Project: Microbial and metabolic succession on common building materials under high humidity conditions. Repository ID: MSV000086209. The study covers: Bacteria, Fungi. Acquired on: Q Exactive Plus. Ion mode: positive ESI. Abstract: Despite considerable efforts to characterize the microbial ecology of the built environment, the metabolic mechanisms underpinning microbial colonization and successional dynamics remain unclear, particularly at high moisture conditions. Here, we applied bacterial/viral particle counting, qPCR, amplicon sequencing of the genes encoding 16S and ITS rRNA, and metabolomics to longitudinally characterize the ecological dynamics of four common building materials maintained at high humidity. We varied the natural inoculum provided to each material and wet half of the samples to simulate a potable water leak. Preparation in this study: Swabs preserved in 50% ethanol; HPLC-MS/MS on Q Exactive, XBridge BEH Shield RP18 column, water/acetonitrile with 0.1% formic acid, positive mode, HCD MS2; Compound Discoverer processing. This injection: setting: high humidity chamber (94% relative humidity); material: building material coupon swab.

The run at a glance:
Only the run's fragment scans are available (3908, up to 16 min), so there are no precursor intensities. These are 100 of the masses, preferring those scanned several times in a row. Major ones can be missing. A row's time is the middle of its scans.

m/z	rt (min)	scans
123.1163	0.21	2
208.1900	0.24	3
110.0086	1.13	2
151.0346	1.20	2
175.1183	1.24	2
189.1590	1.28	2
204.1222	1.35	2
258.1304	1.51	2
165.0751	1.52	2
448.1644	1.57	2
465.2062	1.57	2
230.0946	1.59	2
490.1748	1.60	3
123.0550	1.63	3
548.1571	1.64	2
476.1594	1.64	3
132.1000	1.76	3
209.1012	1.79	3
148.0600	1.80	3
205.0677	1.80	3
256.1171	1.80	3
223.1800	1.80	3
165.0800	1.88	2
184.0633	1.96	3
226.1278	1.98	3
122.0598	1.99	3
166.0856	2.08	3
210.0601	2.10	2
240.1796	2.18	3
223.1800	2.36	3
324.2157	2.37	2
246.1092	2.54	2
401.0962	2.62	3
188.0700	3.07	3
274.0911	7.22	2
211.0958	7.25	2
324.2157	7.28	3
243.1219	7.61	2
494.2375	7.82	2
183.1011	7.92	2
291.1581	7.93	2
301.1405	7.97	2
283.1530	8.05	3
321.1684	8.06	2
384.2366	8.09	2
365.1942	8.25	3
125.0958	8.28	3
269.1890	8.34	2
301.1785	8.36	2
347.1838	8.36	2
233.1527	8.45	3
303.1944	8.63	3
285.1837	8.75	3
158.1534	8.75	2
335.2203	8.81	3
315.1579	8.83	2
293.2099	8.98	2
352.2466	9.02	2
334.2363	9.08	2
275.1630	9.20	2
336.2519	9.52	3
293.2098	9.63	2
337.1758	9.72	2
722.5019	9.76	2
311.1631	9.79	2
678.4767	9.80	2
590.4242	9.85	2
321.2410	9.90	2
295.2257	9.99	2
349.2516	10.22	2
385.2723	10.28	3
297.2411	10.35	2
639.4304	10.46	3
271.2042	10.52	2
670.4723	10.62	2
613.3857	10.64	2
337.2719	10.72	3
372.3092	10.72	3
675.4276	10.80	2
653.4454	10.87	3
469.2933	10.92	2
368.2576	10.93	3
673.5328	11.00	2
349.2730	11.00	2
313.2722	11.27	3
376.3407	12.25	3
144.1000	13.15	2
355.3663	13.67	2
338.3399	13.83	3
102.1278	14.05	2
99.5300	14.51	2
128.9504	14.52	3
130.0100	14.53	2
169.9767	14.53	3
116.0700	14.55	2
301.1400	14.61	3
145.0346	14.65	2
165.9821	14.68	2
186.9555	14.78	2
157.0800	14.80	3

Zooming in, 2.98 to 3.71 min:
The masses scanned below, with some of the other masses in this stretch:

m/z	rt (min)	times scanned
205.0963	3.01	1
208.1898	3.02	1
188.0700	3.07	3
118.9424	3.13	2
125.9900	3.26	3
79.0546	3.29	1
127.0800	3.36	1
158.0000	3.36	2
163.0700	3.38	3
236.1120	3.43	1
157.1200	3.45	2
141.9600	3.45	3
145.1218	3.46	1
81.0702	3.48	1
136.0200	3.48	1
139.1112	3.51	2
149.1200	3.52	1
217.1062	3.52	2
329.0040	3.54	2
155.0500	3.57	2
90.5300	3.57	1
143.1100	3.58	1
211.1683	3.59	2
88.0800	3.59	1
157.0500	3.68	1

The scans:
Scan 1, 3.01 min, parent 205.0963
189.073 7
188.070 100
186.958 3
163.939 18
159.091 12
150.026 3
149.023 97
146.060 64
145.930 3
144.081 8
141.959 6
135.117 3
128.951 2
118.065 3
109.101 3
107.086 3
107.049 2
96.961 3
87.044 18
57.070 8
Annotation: Tentatively Tryptophan, NC(Cc1c[nH]c2ccccc12)C(=O)O (C11H12N2O2, [M+H]+). Class: Indoles and derivatives.
Peak formulas, by exact mass: 57.070: C4H9+ (loss of C7H4N2O2) | 87.044: C4H7O2+ (loss of C7H6N2) | 144.081: C10H10N+ (loss of CH3NO2) | 146.060: C9H8NO+ (loss of C2H5NO) | 159.091: C10H11N2+ (loss of CH2O2) | 188.070: C11H10NO2+ (loss of NH3)
Candidates for C11H12N2O2 [M+H]+, with the chance of each: Tryptophan, NC(Cc1c[nH]c2ccccc12)C(=O)O, p=0.61 | 2-(1H-indol-3-ylmethylamino)acetic acid, O=C(O)CNCc1c[nH]c2ccccc12, p=0.10 | none of these, p=0.29

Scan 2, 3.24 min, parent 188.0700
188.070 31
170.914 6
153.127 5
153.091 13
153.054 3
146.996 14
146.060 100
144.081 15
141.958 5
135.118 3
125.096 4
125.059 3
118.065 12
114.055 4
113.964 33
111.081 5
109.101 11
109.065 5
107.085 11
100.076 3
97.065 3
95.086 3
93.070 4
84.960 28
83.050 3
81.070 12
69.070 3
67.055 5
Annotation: This mass peaks at the same time as that of scan 1, and together they fit one molecule, C11H12N2O2, as [M+H]+ there and [M+H-NH3]+ here. So this ion is probably C11H10NO2+.
Peak formulas, by exact mass: 67.055: C5H7+ (loss of C6H3NO2) | 118.065: C8H8N+ (loss of C3H2O2) | 144.081: C10H10N+ (loss of CO2) | 146.060: C9H8NO+ (loss of C2H2O) | 188.070: C11H10NO2+ (precursor)

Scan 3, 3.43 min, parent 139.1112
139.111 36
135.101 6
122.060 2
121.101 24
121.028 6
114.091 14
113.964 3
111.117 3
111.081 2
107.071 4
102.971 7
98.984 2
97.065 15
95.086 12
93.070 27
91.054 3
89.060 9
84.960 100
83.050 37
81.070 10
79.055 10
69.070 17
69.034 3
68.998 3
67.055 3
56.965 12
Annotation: The ion is C9H15O+.
Peak formulas, by exact mass: 69.070: C5H9+ (loss of C4H6O) | 79.055: C6H7+ (loss of C3H8O) | 81.070: C6H9+ (loss of C3H6O) | 83.050: C5H7O+ (loss of C4H8) | 93.070: C7H9+ (loss of C2H6O) | 95.086: C7H11+ (loss of C2H4O) | 97.065: C6H9O+ (loss of C3H6) | 121.101: C9H13+ (loss of H2O) | 139.111: C9H15O+ (precursor)
Candidates for C9H14O [M+H]+, with the chance of each: Trans,cis-2,6-Nonadienal, CCC=CCCC=CC=O, p=0.14 | 7-methyloct-6-en-1-yn-3-ol, C#CC(O)CCC=C(C)C, p=0.05 | CC(C)C1C=CC(=O)CC1, p=0.05 | none of these, p=0.76

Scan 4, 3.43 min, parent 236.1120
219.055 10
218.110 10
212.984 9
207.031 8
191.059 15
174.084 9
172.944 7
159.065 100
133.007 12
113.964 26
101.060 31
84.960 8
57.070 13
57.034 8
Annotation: Tentatively triacetin, CC(=O)OCC(COC(C)=O)OC(C)=O (C9H14O6, [M+NH4]+).
Peak formulas, by exact mass: 57.034: C3H5O+ (loss of C6H13NO5) | 57.070: C4H9+ (loss of C5H9NO6) | 101.060: C5H9O2+ (loss of C4H9NO4) | 159.065: C7H11O4+ (loss of C2H7NO2)
Candidates for C9H14O6 [M+NH4]+, with the chance of each: triacetin, CC(=O)OCC(COC(C)=O)OC(C)=O, p=0.56 | 1,1-diacetyloxypropan-2-yl acetate, CC(=O)OC(C)C(OC(C)=O)OC(C)=O, p=0.07 | none of these, p=0.37

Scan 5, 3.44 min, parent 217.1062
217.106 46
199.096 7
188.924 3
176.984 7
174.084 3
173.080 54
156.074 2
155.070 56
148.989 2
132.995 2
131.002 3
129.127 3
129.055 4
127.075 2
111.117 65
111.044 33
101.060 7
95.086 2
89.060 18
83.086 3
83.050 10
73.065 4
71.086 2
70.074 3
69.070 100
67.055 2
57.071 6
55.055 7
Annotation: C10H17O5+; most likely C10H16O5 as [M+H]+. No structure assigned.
Peak formulas, by exact mass: 55.055: C4H7+ (loss of C6H10O5) | 57.071: C4H9+ (loss of C6H8O5) | 69.070: C5H9+ (loss of C5H8O5) | 83.050: C5H7O+ (loss of C5H10O4) | 89.060: C4H9O2+ (loss of C6H8O3) | 101.060: C5H9O2+ (loss of C5H8O3) | 111.044: C6H7O2+ (loss of C4H10O3) | 111.117: C8H15+ (loss of C2H2O5) | 155.070: C8H11O3+ (loss of C2H6O2) | 173.080: C8H13O4+ (loss of C2H4O) | 199.096: C10H15O4+ (loss of H2O) | 217.106: C10H17O5+ (precursor)

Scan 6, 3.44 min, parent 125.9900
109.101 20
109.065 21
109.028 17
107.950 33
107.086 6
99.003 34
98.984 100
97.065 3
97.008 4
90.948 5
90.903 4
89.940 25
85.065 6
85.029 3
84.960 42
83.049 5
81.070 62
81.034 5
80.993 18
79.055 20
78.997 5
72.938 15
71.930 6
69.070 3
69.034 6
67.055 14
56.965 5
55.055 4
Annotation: Unknown.

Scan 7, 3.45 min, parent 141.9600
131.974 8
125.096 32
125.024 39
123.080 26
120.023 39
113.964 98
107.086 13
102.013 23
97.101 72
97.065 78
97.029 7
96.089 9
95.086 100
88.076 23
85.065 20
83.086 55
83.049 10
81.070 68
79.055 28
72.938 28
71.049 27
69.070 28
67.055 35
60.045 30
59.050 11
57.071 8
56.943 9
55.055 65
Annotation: Unassigned.

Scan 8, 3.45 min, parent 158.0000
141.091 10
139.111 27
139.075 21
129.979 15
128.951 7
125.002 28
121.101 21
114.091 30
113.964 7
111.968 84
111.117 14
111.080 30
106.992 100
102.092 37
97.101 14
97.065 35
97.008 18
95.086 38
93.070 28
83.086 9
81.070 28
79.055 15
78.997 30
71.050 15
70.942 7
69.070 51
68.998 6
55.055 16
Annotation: No confident match or formula.

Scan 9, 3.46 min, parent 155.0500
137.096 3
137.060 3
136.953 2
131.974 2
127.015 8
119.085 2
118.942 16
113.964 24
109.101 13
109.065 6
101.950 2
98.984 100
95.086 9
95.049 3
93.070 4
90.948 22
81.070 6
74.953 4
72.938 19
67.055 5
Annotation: Fragments with one fitting formula: 81.070 C6H9+.

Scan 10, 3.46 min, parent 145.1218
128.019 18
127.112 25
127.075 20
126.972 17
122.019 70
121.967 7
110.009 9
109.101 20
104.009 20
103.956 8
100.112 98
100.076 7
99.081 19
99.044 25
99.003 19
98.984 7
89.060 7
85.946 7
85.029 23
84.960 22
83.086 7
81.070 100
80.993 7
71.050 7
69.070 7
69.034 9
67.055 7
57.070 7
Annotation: C8H17O2+; most likely C8H16O2 as [M+H]+. No structure assigned. Much of the strong signal is not assigned to this ion.

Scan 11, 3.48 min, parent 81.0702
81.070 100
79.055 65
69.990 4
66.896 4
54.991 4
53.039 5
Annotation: Fragments with one fitting formula: 79.055 C6H7+, 53.039 C4H5+.

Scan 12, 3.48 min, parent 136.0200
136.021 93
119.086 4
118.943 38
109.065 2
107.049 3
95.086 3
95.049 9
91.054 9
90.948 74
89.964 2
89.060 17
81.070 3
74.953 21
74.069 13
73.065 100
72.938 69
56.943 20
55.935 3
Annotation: Unassigned.

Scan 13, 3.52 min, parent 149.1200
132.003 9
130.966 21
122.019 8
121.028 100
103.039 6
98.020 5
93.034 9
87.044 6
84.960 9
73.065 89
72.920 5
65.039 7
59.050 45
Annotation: Unassigned.

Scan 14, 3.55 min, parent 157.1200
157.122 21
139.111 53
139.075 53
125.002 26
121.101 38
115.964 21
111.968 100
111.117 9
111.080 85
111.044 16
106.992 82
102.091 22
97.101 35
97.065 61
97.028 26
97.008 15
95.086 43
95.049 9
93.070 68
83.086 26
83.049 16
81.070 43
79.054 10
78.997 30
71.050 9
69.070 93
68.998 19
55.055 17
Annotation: The ion is C9H17O2+.
Peak formulas, by exact mass: 55.055: C4H7+ (loss of C5H10O2) | 69.070: C5H9+ (loss of C4H8O2) | 71.050: C4H7O+ (loss of C5H10O) | 79.054: C6H7+ | 81.070: C6H9+ (loss of C3H8O2) | 83.049: C5H7O+ (loss of C4H10O) | 83.086: C6H11+ (loss of C3H6O2) | 93.070: C7H9+ | 95.049: C6H7O+ | 95.086: C7H11+ (loss of C2H6O2) | 97.065: C6H9O+ (loss of C3H8O) | 97.101: C7H13+ (loss of C2H4O2) | 111.080: C7H11O+ (loss of C2H6O) | 111.117: C8H15+ (loss of CH2O2) | 121.101: C9H13+ (loss of 2 H2O) | 139.111: C9H15O+ (loss of H2O) | 157.122: C9H17O2+ (precursor)

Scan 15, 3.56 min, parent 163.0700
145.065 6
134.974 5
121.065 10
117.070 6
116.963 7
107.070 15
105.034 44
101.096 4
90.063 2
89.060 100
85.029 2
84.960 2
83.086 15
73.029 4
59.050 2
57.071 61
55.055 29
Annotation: Fragments with one fitting formula: 107.070 C4H11O3+, 89.060 C4H9O2+. Commonly read as 89.060 (polyethylene glycol unit), though other structures fit.

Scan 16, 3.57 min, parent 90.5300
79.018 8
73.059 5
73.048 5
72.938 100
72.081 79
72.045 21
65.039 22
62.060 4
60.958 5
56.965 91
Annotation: Unassigned.

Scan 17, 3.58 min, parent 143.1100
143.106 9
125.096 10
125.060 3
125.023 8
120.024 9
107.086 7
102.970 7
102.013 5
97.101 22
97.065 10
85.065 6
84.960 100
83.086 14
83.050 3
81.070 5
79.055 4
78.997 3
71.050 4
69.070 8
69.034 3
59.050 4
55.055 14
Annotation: Unknown.

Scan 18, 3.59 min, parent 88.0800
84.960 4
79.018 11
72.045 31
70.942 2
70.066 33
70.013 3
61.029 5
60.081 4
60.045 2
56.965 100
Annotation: Unknown.

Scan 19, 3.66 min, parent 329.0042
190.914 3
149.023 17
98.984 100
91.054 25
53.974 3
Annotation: Ranked ion formulas (unconfirmed): C12H10O9P+, score 0.84. Under C12H10O9P+: assigned ions: 149.023 C8H5O3+, 98.984 H4O4P+, 91.054 C7H7+.

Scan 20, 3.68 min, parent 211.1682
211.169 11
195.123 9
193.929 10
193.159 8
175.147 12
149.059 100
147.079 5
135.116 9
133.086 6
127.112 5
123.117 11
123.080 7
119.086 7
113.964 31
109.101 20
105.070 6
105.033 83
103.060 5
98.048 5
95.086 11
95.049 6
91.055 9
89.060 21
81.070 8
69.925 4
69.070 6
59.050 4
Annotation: C13H23O2+; most likely C13H22O2 as [M+H]+. No structure assigned.

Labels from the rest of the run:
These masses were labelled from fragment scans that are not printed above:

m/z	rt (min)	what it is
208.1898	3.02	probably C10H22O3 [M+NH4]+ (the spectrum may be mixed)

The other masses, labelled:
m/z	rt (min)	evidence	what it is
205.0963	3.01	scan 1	tentatively Tryptophan, C11H12N2O2 [M+H]+
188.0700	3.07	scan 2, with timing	probably [M+H-NH3]+ of the molecule that gives 205.0963 (tentatively Tryptophan)
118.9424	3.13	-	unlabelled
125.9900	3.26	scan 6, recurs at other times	unlabelled (perhaps background, or a peak's tail)
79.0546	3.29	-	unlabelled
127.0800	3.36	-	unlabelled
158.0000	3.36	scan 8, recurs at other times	unlabelled (perhaps background, or a peak's tail)
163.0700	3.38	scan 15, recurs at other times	unlabelled (perhaps background, or a peak's tail)
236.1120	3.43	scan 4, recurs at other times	tentatively triacetin, C9H14O6 [M+NH4]+ (perhaps background, or a peak's tail)
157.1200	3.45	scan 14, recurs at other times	C9H17O2+ (perhaps background, or a peak's tail)
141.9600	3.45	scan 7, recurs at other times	unlabelled (perhaps background, or a peak's tail)
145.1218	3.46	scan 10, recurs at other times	probably C8H16O2 [M+H]+ (the spectrum may be mixed) (perhaps background, or a peak's tail)
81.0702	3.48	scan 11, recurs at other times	unlabelled (perhaps background, or a peak's tail)
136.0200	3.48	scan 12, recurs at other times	unlabelled (perhaps background, or a peak's tail)
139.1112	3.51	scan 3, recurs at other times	C9H15O+ (perhaps background, or a peak's tail)
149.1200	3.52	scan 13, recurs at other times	unlabelled (perhaps background, or a peak's tail)
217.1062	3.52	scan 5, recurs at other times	probably C10H16O5 [M+H]+ (perhaps background, or a peak's tail)
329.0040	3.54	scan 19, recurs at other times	unlabelled (perhaps background, or a peak's tail)
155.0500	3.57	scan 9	unlabelled
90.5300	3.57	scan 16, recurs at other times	unlabelled (perhaps background, or a peak's tail)
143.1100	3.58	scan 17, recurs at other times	unlabelled (perhaps background, or a peak's tail)
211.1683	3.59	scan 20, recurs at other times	probably C13H22O2 [M+H]+ (perhaps background, or a peak's tail)
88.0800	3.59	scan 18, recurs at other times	unlabelled (perhaps background, or a peak's tail)
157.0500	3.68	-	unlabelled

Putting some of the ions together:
- At 3.01 min, 2 masses probably come from one molecule, tentatively Tryptophan (C11H12N2O2): 205.0963 [M+H]+ and 188.0700 [M+H-NH3]+.